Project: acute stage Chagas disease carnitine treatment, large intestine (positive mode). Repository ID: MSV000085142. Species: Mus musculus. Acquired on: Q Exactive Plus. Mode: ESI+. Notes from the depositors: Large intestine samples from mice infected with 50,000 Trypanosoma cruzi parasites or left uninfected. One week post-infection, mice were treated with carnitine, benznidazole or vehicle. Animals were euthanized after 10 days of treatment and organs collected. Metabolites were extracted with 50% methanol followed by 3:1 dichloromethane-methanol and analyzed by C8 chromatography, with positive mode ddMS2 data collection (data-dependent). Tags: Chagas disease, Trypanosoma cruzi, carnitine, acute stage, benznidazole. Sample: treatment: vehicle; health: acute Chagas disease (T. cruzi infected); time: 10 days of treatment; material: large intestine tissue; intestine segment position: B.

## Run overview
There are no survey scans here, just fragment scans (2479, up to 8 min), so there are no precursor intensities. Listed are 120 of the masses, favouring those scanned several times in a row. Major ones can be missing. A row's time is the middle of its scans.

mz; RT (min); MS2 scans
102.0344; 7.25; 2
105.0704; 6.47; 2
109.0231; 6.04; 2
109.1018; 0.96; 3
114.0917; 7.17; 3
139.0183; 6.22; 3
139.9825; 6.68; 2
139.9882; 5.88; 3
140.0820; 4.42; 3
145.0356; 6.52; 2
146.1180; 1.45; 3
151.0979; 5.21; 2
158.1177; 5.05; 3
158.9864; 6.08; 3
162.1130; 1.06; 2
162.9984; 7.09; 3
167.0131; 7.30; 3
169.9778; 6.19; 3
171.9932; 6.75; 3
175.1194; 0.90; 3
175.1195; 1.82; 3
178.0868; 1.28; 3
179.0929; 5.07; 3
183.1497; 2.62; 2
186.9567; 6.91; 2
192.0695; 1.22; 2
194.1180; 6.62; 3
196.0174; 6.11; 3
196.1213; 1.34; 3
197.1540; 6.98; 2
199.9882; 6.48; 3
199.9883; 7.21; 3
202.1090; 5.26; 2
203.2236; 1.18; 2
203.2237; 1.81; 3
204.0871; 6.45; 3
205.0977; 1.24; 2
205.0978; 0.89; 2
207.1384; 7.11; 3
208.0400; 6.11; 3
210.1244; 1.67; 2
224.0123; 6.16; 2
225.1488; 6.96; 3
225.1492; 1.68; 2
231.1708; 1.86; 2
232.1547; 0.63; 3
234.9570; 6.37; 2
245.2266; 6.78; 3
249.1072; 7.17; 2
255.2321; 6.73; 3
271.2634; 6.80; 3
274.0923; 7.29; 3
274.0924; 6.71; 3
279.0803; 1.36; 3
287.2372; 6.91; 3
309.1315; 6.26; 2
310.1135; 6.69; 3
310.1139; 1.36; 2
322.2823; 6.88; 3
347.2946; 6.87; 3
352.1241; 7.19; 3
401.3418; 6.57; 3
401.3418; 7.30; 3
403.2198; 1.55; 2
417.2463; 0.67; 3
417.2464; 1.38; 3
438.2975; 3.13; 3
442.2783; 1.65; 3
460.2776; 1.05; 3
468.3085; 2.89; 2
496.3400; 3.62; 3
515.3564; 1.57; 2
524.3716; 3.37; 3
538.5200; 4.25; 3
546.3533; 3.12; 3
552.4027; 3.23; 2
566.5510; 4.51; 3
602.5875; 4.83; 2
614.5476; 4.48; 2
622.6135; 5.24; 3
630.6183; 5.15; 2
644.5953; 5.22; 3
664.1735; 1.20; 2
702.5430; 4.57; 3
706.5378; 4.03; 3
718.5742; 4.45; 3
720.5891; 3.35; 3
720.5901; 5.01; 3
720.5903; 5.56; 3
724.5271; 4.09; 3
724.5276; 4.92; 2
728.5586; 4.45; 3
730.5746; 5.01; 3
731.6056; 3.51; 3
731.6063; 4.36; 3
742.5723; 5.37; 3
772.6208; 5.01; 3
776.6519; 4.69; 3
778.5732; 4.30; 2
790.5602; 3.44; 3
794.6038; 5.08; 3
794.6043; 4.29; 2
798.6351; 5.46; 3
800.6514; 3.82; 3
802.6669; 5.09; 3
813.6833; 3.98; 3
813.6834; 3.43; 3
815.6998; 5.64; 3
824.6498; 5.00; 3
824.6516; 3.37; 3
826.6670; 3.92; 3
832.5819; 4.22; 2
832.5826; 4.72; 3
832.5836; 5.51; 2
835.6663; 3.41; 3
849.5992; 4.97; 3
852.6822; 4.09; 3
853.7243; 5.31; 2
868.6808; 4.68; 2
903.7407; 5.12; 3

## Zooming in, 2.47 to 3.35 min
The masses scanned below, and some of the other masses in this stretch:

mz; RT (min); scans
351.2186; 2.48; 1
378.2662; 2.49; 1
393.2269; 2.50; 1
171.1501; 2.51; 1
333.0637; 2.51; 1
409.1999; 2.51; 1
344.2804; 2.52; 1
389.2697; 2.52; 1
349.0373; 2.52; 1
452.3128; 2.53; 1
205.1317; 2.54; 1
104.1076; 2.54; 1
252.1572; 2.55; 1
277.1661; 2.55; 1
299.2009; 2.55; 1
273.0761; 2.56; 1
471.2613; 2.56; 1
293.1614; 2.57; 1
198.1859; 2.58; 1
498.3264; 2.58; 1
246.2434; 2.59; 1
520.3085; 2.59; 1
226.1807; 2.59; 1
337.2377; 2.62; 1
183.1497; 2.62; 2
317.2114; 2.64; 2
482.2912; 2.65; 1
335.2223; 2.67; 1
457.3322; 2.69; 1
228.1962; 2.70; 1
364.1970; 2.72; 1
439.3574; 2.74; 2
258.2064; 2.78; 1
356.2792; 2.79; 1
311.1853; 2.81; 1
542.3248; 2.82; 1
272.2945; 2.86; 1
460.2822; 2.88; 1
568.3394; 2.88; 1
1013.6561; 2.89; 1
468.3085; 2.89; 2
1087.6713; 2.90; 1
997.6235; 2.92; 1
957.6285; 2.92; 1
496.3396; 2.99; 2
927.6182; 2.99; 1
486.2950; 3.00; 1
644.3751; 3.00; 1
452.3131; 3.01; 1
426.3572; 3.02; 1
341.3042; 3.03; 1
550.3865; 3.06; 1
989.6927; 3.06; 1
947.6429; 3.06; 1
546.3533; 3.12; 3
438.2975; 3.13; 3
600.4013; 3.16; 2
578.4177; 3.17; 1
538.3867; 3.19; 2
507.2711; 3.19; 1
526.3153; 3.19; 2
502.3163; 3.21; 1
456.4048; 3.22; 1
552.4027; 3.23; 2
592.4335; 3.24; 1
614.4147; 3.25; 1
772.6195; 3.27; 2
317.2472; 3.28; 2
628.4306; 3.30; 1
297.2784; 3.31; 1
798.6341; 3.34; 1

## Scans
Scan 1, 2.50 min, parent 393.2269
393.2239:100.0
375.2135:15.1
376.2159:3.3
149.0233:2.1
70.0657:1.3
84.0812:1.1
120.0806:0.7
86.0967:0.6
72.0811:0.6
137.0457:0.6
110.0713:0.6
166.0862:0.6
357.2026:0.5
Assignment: [M+Na]+ of C20H34O6; best candidate, uncertain: 6-keto-PGF1a, CCCCCC(O)C=CC1C(O)CC(O)C1CC(=O)CCCCC(=O)O. Estimated probability 0.69.
Peak formulas, by exact mass: m/z 149.0233 C8H5O3+; m/z 375.2135 C20H32NaO5+ (loss of H2O); m/z 393.2239 C20H34NaO6+ (precursor)
Structure candidates for C20H34O6 [M+Na]+, most likely first: 6-keto-PGF1a, CCCCCC(O)C=CC1C(O)CC(O)C1CC(=O)CCCCC(=O)O: 69%; grayanotoxin III, CC1(O)CC23CC(O)C4(O)C(CC(O)C4(C)C)C(C)(O)C2CCC1C3O: 5%; CC1(O)CC23CC1CCC2C(C)(O)C1CC(O)C(C)(C)C1(O)C(O)C3O: 4%; Kalmanol, CC1(O)CC2(O)CC(O)C3(O)C(CC(O)C3(C)C)C(C)(O)C3CCC1C32: 3%; none of these: 19%

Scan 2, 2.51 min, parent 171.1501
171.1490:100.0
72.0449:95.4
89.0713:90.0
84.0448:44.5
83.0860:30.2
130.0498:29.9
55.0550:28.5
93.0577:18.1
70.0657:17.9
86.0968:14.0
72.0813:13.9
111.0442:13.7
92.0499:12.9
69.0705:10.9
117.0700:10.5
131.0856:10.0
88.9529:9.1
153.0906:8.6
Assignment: C9H19N2O+; most likely C9H18N2O as [M+H]+. No structure assigned. Estimated probability 0.88.
Peak formulas, by exact mass: m/z 55.0550 C4H7+; m/z 69.0705 C5H9+; m/z 70.0657 C4H8N+; m/z 72.0449 C3H6NO+ (loss of C6H13N); m/z 72.0813 C4H10N+ (loss of C5H9NO); m/z 83.0860 C6H11+ (loss of C3H8N2O); m/z 84.0448 C4H6NO+ (loss of C5H13N); m/z 86.0968 C5H12N+ (loss of C4H7NO); m/z 89.0713 C3H9N2O+ (loss of C6H10); m/z 92.0499 C6H6N+; m/z 93.0577 C6H7N+•; m/z 171.1490 C9H19N2O+ (precursor)
Structure candidates for C9H18N2O [M+H]+, most likely first: 3-Cyclohexyl-1,1-dimethylurea, CN(C)C(=O)NC1CCCCC1: 14%; none of these: 86%

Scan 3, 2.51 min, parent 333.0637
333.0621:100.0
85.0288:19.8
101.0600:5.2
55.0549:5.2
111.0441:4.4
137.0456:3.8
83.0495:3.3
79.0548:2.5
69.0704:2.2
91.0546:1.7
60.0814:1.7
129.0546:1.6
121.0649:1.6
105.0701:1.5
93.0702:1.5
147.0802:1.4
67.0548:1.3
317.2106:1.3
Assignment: Fragments with one fitting formula: 105.0701 C8H9+, 101.0600 C5H9O2+, 93.0702 C7H9+, 91.0546 C7H7+, 85.0288 C4H5O2+, 83.0495 C5H7O+, 79.0548 C6H7+, 69.0704 C5H9+, 67.0548 C5H7+, 60.0814 C3H10N+, 55.0549 C4H7+. Commonly read as 85.0288 (the acylcarnitine marker), though other structures fit. Formula candidates: C13H17O8S+ 0.49. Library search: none.

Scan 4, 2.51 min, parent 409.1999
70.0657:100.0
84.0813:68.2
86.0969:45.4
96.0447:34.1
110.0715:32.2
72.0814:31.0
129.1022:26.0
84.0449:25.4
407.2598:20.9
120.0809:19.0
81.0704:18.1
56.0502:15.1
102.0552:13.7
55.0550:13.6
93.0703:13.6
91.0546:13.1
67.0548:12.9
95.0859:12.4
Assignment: Comes out with scan 1, and together they fit one molecule, C20H34O6, as [M+Na]+ there and [M+K]+ here. Without that clue: Fragments with one fitting formula: 120.0809 C8H10N+, 102.0552 C4H8NO2+, 96.0447 C5H6NO+, 95.0859 C7H11+, 93.0703 C7H9+, 91.0546 C7H7+, 86.0969 C5H12N+, 84.0813 C5H10N+, 84.0449 C4H6NO+, 81.0704 C6H9+, 72.0814 C4H10N+, 70.0657 C4H8N+, 67.0548 C5H7+, 56.0502 C3H6N+, 55.0550 C4H7+. Commonly read as 120.0809 (phenylalanine immonium), 86.0969 (leucine or isoleucine immonium), 84.0813 (lysine or pipecolate immonium), though other structures fit. No confident formula. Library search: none.

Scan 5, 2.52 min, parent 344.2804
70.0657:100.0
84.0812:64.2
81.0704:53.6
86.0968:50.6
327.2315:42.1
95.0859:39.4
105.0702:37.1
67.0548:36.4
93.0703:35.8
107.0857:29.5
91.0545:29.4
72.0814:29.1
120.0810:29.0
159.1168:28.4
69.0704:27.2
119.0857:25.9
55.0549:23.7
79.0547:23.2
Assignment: Best ion formula, uncertain: C19H38NO4+. Estimated probability 0.78.
Peak formulas, by exact mass: m/z 55.0549 C4H7+; m/z 67.0548 C5H7+; m/z 69.0704 C5H9+; m/z 79.0547 C6H7+; m/z 81.0704 C6H9+; m/z 91.0545 C7H7+; m/z 93.0703 C7H9+; m/z 95.0859 C7H11+; m/z 105.0702 C8H9+; m/z 107.0857 C8H11+; m/z 119.0857 C9H11+; m/z 159.1168 C12H15+

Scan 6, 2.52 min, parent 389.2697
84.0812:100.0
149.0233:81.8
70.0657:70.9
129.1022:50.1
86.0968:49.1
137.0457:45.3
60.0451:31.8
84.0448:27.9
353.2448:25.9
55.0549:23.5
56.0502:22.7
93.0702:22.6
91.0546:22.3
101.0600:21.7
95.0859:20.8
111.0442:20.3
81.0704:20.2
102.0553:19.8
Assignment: Fragments with one fitting formula: 102.0553 C4H8NO2+, 101.0600 C5H9O2+, 95.0859 C7H11+, 93.0702 C7H9+, 91.0546 C7H7+, 86.0968 C5H12N+, 84.0812 C5H10N+, 84.0448 C4H6NO+, 81.0704 C6H9+, 70.0657 C4H8N+, 60.0451 C2H6NO+, 56.0502 C3H6N+, 55.0549 C4H7+. Commonly read as 91.0546 (benzyl or tropylium), 86.0968 (leucine or isoleucine immonium), 84.0812 (lysine or pipecolate immonium), though other structures fit. No confident formula. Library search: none.

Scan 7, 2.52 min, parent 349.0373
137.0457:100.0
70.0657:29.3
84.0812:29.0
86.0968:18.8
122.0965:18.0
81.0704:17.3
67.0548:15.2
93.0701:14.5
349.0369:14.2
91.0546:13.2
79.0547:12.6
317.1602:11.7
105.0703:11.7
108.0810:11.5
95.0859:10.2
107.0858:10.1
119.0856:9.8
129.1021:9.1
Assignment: Likely Sulfadimethoxine, COc1cc(NS(=O)(=O)c2ccc(N)cc2)nc(OC)n1 (C12H14N4O4S, [M+K]+). This scan alone may not settle the call. Estimated probability 0.74.
Peak formulas, by exact mass: m/z 67.0548 C5H7+; m/z 70.0657 C4H8N+; m/z 79.0547 C6H7+; m/z 81.0704 C6H9+; m/z 84.0812 C5H10N+; m/z 91.0546 C7H7+; m/z 93.0701 C7H9+; m/z 95.0859 C7H11+; m/z 105.0703 C8H9+; m/z 107.0858 C8H11+; m/z 108.0810 C7H10N+; m/z 119.0856 C9H11+; m/z 122.0965 C8H12N+; m/z 137.0457 C5H5N4O+; m/z 349.0369 C12H14KN4O4S+ (precursor)
Structure candidates for C12H14N4O4S [M+K]+, most likely first: Sulfadimethoxine, COc1cc(NS(=O)(=O)c2ccc(N)cc2)nc(OC)n1: 74%; none of these: 26%

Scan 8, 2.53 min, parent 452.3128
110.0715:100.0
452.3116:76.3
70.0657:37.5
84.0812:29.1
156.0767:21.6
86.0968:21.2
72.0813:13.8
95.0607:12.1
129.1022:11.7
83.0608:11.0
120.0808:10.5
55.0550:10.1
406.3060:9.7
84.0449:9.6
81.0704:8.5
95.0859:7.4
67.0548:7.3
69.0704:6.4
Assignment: C24H42N3O5+; most likely C24H41N3O5 as [M+H]+. No structure assigned. This scan alone may not settle the call. Estimated probability 0.84.
Peak formulas, by exact mass: m/z 55.0550 C4H7+; m/z 67.0548 C5H7+; m/z 69.0704 C5H9+; m/z 70.0657 C4H8N+; m/z 72.0813 C4H10N+; m/z 81.0704 C6H9+; m/z 83.0608 C4H7N2+; m/z 84.0449 C4H6NO+; m/z 84.0812 C5H10N+; m/z 86.0968 C5H12N+; m/z 95.0607 C5H7N2+; m/z 95.0859 C7H11+; m/z 110.0715 C5H8N3+; m/z 120.0808 C8H10N+; m/z 129.1022 C6H13N2O+; m/z 156.0767 C6H10N3O2+; m/z 406.3060 C23H40N3O3+ (loss of CH2O2); m/z 452.3116 C24H42N3O5+ (precursor)
Structure candidates for C24H41N3O5 [M+H]+, most likely first: O=C(O)CCCCCCCCCCCCCCCCC(=O)NC(Cc1cnc[nH]1)C(=O)O (in silico): 8%; O=C(CCCCCCCC1OC1CCCCCCCCO)NC(Cc1cnc[nH]1)C(=O)O (in silico): 5%; none of these: 87%

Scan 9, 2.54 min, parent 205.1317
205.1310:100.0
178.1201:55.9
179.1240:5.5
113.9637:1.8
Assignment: The ion is C10H18N2NaO+. Estimated probability 0.94.
Peak formulas, by exact mass: m/z 178.1201 C9H17NNaO+ (loss of HCN); m/z 205.1310 C10H18N2NaO+ (precursor)

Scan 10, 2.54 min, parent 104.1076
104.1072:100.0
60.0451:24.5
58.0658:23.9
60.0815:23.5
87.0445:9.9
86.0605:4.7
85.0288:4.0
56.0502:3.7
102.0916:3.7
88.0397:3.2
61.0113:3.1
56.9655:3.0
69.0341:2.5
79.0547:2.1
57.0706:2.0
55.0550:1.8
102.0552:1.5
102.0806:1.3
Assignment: Best ion formula, uncertain: C5H14NO+. Possibly formed in the source. Estimated probability 0.83.
Peak formulas, by exact mass: m/z 55.0550 C4H7+; m/z 56.0502 C3H6N+; m/z 57.0706 C4H9+ (loss of CH5NO); m/z 58.0658 C3H8N+ (loss of C2H6O); m/z 60.0451 C2H6NO+ (loss of C3H8); m/z 60.0815 C3H10N+ (loss of C2H4O); m/z 104.1072 C5H14NO+ (precursor)

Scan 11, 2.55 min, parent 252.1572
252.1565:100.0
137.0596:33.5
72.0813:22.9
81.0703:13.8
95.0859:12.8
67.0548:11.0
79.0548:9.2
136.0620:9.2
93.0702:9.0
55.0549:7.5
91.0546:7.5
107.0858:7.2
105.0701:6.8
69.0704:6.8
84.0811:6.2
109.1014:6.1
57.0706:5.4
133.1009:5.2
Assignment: C12H23NNaO3+; most likely C12H23NO3 as [M+Na]+. No structure assigned. This ion alone may not settle the call. Estimated probability 0.72.
Peak formulas, by exact mass: m/z 55.0549 C4H7+; m/z 57.0706 C4H9+; m/z 67.0548 C5H7+; m/z 69.0704 C5H9+; m/z 72.0813 C4H10N+; m/z 79.0548 C6H7+; m/z 81.0703 C6H9+; m/z 84.0811 C5H10N+; m/z 91.0546 C7H7+; m/z 93.0702 C7H9+; m/z 95.0859 C7H11+; m/z 105.0701 C8H9+; m/z 107.0858 C8H11+; m/z 109.1014 C8H13+; m/z 133.1009 C10H13+; m/z 137.0596 C8H9O2+; m/z 252.1565 C12H23NNaO3+ (precursor)

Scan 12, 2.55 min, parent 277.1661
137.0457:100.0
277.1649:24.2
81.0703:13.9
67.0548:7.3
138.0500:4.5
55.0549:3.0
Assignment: Fragments with one fitting formula: 81.0703 C6H9+, 67.0548 C5H7+. Formula candidates: C14H21N4O2+ 0.35. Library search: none.

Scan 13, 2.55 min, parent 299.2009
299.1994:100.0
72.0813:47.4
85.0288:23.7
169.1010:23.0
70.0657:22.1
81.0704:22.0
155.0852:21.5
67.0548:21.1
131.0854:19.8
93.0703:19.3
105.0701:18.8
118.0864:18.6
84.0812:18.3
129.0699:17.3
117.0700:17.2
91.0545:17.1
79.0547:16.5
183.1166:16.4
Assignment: Fragments with one fitting formula: 169.1010 C13H13+, 155.0852 C12H11+, 131.0854 C10H11+, 129.0699 C10H9+, 117.0700 C9H9+, 105.0701 C8H9+, 93.0703 C7H9+, 91.0545 C7H7+, 85.0288 C4H5O2+, 84.0812 C5H10N+, 81.0704 C6H9+, 79.0547 C6H7+, 72.0813 C4H10N+, 70.0657 C4H8N+, 67.0548 C5H7+. Commonly read as 91.0545 (benzyl or tropylium), 84.0812 (lysine or pipecolate immonium), 70.0657 (proline immonium), though other structures fit. No confident formula. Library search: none.

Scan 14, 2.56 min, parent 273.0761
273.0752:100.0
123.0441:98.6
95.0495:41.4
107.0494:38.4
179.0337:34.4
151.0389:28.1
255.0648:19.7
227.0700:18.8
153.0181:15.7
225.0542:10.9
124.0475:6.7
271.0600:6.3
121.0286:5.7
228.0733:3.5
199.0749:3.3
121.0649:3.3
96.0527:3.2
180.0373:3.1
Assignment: [M+H]+ of C15H12O5; best candidate, uncertain: BIDD:ER0071, O=C1c2c(O)cc(O)cc2OCC1c1ccc(O)cc1. Estimated probability 0.52.
Peak formulas, by exact mass: m/z 95.0495 C6H7O+; m/z 107.0494 C7H7O+; m/z 121.0286 C7H5O2+; m/z 123.0441 C7H7O2+; m/z 151.0389 C8H7O3+; m/z 153.0181 C7H5O4+; m/z 179.0337 C9H7O4+ (loss of C6H6O); m/z 225.0542 C14H9O3+ (loss of CH4O2); m/z 227.0700 C14H11O3+ (loss of CH2O2); m/z 255.0648 C15H11O4+ (loss of H2O); m/z 273.0752 C15H13O5+ (precursor)
Structure candidates for C15H12O5 [M+H]+, most likely first: BIDD:ER0071, O=C1c2c(O)cc(O)cc2OCC1c1ccc(O)cc1: 52%; 6-Hydroxydihydrodaidzein, O=C1c2cc(O)c(O)cc2OCC1c1ccc(O)cc1: 18%; 8-Hydroxydihydrodaidzein, O=C1c2ccc(O)c(O)c2OCC1c1ccc(O)cc1: 5%; 7,8-dihydroxy-3-(4-hydroxyphenyl)-3,4-dihydrochromen-2-one, O=C1Oc2c(ccc(O)c2O)CC1c1ccc(O)cc1: 4%; none of these: 21%

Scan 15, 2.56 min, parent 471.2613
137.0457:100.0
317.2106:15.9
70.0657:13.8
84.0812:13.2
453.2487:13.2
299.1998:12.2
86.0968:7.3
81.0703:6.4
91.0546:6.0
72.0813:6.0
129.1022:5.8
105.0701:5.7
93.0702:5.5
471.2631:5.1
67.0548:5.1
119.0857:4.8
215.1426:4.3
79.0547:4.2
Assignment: Fragments with one fitting formula: 105.0701 C8H9+, 93.0702 C7H9+, 91.0546 C7H7+, 86.0968 C5H12N+, 84.0812 C5H10N+, 81.0703 C6H9+, 72.0813 C4H10N+, 70.0657 C4H8N+, 67.0548 C5H7+. Formula candidates: C25H35N4O5+ 0.31. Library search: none.

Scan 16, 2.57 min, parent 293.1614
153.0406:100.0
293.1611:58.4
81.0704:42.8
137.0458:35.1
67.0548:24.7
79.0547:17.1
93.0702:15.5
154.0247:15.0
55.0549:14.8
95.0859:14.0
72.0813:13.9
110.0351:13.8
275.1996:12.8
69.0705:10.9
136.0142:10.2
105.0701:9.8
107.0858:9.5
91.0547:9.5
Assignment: Fragments with one fitting formula: 107.0858 C8H11+, 105.0701 C8H9+, 95.0859 C7H11+, 93.0702 C7H9+, 91.0547 C7H7+, 81.0704 C6H9+, 79.0547 C6H7+, 72.0813 C4H10N+, 69.0705 C5H9+, 67.0548 C5H7+, 55.0549 C4H7+. Formula candidates: C14H21N4O3+ 0.34. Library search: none.

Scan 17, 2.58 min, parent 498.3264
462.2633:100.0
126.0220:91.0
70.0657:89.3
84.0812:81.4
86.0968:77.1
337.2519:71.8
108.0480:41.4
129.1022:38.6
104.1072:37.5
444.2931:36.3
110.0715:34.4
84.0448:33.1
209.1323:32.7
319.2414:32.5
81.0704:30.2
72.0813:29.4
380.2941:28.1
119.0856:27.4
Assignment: Best ion formula, uncertain: C27H48NO5S+. Estimated probability 0.89.
Peak formulas, by exact mass: m/z 70.0657 C4H8N+; m/z 72.0813 C4H10N+; m/z 81.0704 C6H9+; m/z 84.0448 C4H6NO+; m/z 84.0812 C5H10N+; m/z 86.0968 C5H12N+; m/z 104.1072 C5H14NO+; m/z 108.0480 C3H10NOS+; m/z 119.0856 C9H11+; m/z 126.0220 C2H8NO3S+; m/z 209.1323 C16H17+; m/z 319.2414 C24H31+; m/z 337.2519 C24H33O+; m/z 380.2941 C26H38NO+; m/z 444.2931 C27H42NO2S+ (loss of 3 H2O)

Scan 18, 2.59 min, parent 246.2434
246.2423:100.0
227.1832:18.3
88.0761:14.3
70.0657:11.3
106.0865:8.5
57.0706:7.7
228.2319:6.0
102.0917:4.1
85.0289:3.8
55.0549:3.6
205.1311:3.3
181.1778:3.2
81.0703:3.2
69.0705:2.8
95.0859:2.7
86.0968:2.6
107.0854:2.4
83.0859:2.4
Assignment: The ion is C14H32NO2+. Estimated probability 0.99.
Peak formulas, by exact mass: m/z 55.0549 C4H7+; m/z 57.0706 C4H9+; m/z 69.0705 C5H9+; m/z 81.0703 C6H9+; m/z 83.0859 C6H11+; m/z 95.0859 C7H11+; m/z 107.0854 C8H11+; m/z 228.2319 C14H30NO+ (loss of H2O); m/z 246.2423 C14H32NO2+ (precursor)

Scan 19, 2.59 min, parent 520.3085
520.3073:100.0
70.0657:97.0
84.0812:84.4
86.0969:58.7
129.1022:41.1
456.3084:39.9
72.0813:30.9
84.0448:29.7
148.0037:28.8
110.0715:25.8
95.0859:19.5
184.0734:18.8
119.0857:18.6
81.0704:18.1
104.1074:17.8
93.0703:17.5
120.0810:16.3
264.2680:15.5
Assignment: Best ion formula, uncertain: C27H47NNaO5S+. This scan alone may not settle the call. Estimated probability 0.72.
Peak formulas, by exact mass: m/z 70.0657 C4H8N+; m/z 72.0813 C4H10N+; m/z 81.0704 C6H9+; m/z 84.0448 C4H6NO+; m/z 84.0812 C5H10N+; m/z 86.0969 C5H12N+; m/z 93.0703 C7H9+; m/z 95.0859 C7H11+; m/z 104.1074 C5H14NO+; m/z 119.0857 C9H11+; m/z 120.0810 C8H10N+; m/z 456.3084 C26H43NNaO4+ (loss of CH4OS); m/z 520.3073 C27H47NNaO5S+ (precursor)

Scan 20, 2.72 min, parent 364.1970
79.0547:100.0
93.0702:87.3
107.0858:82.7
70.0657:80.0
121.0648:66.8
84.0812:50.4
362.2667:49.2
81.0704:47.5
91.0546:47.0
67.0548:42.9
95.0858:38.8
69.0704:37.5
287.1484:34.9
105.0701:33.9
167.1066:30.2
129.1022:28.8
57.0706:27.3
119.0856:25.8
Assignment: Best ion formula, uncertain: C16H30NO8+. Estimated probability 0.65.
Peak formulas, by exact mass: m/z 57.0706 C4H9+; m/z 67.0548 C5H7+; m/z 69.0704 C5H9+; m/z 79.0547 C6H7+; m/z 81.0704 C6H9+; m/z 91.0546 C7H7+; m/z 93.0702 C7H9+; m/z 95.0858 C7H11+; m/z 105.0701 C8H9+; m/z 107.0858 C8H11+; m/z 119.0856 C9H11+; m/z 121.0648 C8H9O+; m/z 167.1066 C10H15O2+; m/z 287.1484 C14H23O6+ (loss of C2H7NO2)

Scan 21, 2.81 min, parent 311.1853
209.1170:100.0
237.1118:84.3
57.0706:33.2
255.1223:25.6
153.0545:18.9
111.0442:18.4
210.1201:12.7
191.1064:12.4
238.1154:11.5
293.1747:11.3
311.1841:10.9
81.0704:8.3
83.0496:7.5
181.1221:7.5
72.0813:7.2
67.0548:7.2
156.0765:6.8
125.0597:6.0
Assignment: The ion is C17H27O5+. Estimated probability 0.99.
Peak formulas, by exact mass: m/z 57.0706 C4H9+; m/z 67.0548 C5H7+; m/z 81.0704 C6H9+; m/z 83.0496 C5H7O+; m/z 111.0442 C6H7O2+; m/z 125.0597 C7H9O2+; m/z 153.0545 C8H9O3+; m/z 181.1221 C11H17O2+; m/z 191.1064 C12H15O2+; m/z 209.1170 C12H17O3+; m/z 237.1118 C13H17O4+ (loss of C4H10O); m/z 255.1223 C13H19O5+ (loss of C4H8); m/z 293.1747 C17H25O4+ (loss of H2O); m/z 311.1841 C17H27O5+ (precursor)

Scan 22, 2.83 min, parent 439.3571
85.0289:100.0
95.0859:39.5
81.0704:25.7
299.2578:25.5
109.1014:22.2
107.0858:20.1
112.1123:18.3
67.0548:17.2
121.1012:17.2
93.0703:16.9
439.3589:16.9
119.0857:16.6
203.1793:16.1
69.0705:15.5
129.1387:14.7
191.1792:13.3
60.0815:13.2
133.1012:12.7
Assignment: Precursor ion composition C30H47O2+; no structure assigned.
Peak formulas, by exact mass: m/z 67.0548 C5H7+; m/z 69.0705 C5H9+; m/z 81.0704 C6H9+; m/z 85.0289 C4H5O2+; m/z 93.0703 C7H9+; m/z 95.0859 C7H11+; m/z 107.0858 C8H11+; m/z 109.1014 C8H13+; m/z 119.0857 C9H11+; m/z 121.1012 C9H13+; m/z 133.1012 C10H13+; m/z 191.1792 C14H23+; m/z 203.1793 C15H23+; m/z 439.3589 C30H47O2+ (precursor)

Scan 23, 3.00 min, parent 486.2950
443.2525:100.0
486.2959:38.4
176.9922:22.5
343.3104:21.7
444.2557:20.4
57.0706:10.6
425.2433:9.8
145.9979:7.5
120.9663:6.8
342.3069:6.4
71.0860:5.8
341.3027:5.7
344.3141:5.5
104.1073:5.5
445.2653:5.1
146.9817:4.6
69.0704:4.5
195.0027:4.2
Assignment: The ion is C23H46NNaO6P+. Estimated probability 0.95.
Peak formulas, by exact mass: m/z 57.0706 C4H9+; m/z 69.0704 C5H9+; m/z 71.0860 C5H11+; m/z 104.1073 C5H14NO+; m/z 145.9979 C2H6NNaO3P+; m/z 146.9817 C2H5NaO4P+; m/z 176.9922 C3H7NaO5P+; m/z 195.0027 C3H9NaO6P+; m/z 425.2433 C21H39NaO5P+ (loss of C2H7NO); m/z 443.2525 C21H41NaO6P+ (loss of C2H5N); m/z 486.2959 C23H46NNaO6P+ (precursor)

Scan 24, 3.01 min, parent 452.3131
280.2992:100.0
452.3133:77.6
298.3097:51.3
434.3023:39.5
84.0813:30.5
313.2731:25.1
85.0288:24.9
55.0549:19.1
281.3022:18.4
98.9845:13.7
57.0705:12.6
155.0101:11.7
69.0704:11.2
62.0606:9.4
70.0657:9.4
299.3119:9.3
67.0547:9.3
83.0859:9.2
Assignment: Lipid LPE O-17:1 (C22H46NO6P, [M+H]+); chains and positions are not fixed. Estimated probability 0.94.
Peak formulas, by exact mass: m/z 55.0549 C4H7+; m/z 57.0705 C4H9+; m/z 62.0606 C2H8NO+; m/z 67.0547 C5H7+; m/z 69.0704 C5H9+; m/z 70.0657 C4H8N+; m/z 83.0859 C6H11+; m/z 84.0813 C5H10N+; m/z 85.0288 C4H5O2+; m/z 98.9845 H4O4P+; m/z 155.0101 C3H8O5P+; m/z 280.2992 C19H38N+; m/z 298.3097 C19H40NO+; m/z 313.2731 C19H37O3+; m/z 434.3023 C22H45NO5P+ (loss of H2O); m/z 452.3133 C22H47NO6P+ (precursor)

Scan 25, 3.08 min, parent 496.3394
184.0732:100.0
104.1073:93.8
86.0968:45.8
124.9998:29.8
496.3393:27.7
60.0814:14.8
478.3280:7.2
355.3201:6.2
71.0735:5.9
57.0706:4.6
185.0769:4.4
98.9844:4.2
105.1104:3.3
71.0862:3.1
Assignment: The ion is C24H51NO7P+. Estimated probability 1.00.
Peak formulas, by exact mass: m/z 57.0706 C4H9+; m/z 60.0814 C3H10N+; m/z 86.0968 C5H12N+; m/z 98.9844 H4O4P+; m/z 104.1073 C5H14NO+; m/z 124.9998 C2H6O4P+; m/z 184.0732 C5H15NO4P+; m/z 355.3201 C22H43O3+; m/z 478.3280 C24H49NO6P+ (loss of H2O); m/z 496.3393 C24H51NO7P+ (precursor)

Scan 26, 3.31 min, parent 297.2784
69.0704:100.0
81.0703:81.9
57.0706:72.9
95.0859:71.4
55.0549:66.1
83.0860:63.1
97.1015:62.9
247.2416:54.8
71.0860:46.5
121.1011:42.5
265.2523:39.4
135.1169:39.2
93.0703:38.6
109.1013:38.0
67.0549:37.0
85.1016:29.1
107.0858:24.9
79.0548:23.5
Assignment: The ion is C19H37O2+. Possibly formed in the source. Estimated probability 1.00.
Peak formulas, by exact mass: m/z 55.0549 C4H7+; m/z 57.0706 C4H9+; m/z 67.0549 C5H7+; m/z 69.0704 C5H9+; m/z 71.0860 C5H11+; m/z 79.0548 C6H7+; m/z 81.0703 C6H9+; m/z 83.0860 C6H11+; m/z 85.1016 C6H13+; m/z 93.0703 C7H9+; m/z 95.0859 C7H11+; m/z 97.1015 C7H13+; m/z 107.0858 C8H11+; m/z 109.1013 C8H13+; m/z 121.1011 C9H13+; m/z 135.1169 C10H15+; m/z 247.2416 C18H31+; m/z 265.2523 C18H33O+ (loss of CH4O)

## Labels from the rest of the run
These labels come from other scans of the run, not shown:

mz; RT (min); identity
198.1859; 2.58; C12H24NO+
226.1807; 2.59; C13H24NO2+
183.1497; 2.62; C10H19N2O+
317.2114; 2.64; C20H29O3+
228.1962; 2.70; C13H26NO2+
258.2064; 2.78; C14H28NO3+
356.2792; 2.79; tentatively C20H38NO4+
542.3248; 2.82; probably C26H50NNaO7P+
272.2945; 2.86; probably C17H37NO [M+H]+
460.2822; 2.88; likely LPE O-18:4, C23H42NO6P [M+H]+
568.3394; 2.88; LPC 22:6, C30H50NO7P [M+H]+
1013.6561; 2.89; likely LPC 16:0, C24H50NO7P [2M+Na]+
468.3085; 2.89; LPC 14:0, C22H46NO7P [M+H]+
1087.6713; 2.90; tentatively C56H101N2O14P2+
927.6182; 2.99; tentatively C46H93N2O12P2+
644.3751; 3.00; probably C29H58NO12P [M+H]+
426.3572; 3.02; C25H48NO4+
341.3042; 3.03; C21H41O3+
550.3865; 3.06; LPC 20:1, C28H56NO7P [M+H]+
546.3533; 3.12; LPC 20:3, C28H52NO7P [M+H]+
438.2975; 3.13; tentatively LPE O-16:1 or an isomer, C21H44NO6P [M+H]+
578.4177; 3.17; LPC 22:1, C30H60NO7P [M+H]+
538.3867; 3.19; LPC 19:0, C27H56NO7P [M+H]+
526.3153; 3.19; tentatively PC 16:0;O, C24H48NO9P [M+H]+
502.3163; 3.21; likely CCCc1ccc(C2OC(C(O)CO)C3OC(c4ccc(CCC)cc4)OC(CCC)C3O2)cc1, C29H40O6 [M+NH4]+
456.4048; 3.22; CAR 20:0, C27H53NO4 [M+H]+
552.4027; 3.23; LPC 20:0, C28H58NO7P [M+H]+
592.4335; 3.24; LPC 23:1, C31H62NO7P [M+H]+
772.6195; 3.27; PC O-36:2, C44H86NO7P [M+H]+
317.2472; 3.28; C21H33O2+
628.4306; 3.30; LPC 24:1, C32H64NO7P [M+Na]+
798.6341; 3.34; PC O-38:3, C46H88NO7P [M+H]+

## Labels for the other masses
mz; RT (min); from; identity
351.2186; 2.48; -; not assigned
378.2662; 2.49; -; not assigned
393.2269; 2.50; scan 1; tentatively 6-keto-PGF1a, C20H34O6 [M+Na]+
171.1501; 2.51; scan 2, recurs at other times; probably C9H18N2O [M+H]+ (perhaps background, or a peak's tail)
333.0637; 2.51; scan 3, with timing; probably [M+Na]+ of the molecule that gives 349.0373 (likely Sulfadimethoxine), often an added standard
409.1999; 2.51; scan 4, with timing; probably [M+K]+ of the molecule that gives 393.2269 (tentatively 6-keto-PGF1a)
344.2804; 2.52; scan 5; tentatively C19H38NO4+
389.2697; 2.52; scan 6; not assigned
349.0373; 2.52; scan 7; likely Sulfadimethoxine, C12H14N4O4S [M+K]+, often an added standard
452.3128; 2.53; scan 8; probably C24H41N3O5 [M+H]+
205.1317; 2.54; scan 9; C10H18N2NaO+
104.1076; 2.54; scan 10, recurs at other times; tentatively C5H14NO+ (perhaps background, or a peak's tail)
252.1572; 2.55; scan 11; probably C12H23NO3 [M+Na]+
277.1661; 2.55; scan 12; not assigned
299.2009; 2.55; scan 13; not assigned
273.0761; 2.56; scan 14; tentatively BIDD:ER0071, C15H12O5 [M+H]+
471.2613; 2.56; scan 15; not assigned
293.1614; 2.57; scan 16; not assigned
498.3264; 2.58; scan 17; tentatively C27H48NO5S+
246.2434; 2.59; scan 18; C14H32NO2+
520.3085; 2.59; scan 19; tentatively C27H47NNaO5S+
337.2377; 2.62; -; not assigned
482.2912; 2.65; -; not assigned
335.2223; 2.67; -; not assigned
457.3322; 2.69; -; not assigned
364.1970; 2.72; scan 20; tentatively C16H30NO8+
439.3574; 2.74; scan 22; C30H47O2+
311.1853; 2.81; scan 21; C17H27O5+
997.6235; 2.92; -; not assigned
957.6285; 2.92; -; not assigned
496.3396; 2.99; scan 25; C24H51NO7P+
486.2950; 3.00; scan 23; C23H46NNaO6P+
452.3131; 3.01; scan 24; LPE O-17:1, C22H46NO6P [M+H]+
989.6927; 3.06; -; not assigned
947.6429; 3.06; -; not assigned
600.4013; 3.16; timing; probably [M+Na]+ of the molecule that gives 578.4177 (LPC 22:1)
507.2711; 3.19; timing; probably [M+Na]+ of the molecule that gives 502.3163 (C29H40O6)
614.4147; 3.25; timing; probably [M+Na]+ of the molecule that gives 592.4335 (LPC 23:1)
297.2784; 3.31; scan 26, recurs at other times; C19H37O2+ (perhaps background, or a peak's tail)

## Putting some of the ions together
- At 2.50 min, 2 masses probably come from one molecule, tentatively 6-keto-PGF1a (C20H34O6): 393.2269 [M+Na]+ and 409.1999 [M+K]+.
- At 2.52 min, 2 masses probably come from one molecule, likely Sulfadimethoxine (C12H14N4O4S), often an added standard: 349.0373 [M+K]+ and 333.0637 [M+Na]+.
- At 3.17 min, 2 masses probably come from one molecule, LPC 22:1 (C30H60NO7P): 578.4177 [M+H]+ and 600.4013 [M+Na]+.
- At 3.21 min, 2 masses probably come from one molecule, likely CCCc1ccc(C2OC(C(O)CO)C3OC(c4ccc(CCC)cc4)OC(CCC)C3O2)cc1 (C29H40O6): 502.3163 [M+NH4]+ and 507.2711 [M+Na]+.
- At 3.24 min, 2 masses probably come from one molecule, LPC 23:1 (C31H62NO7P): 592.4335 [M+H]+ and 614.4147 [M+Na]+.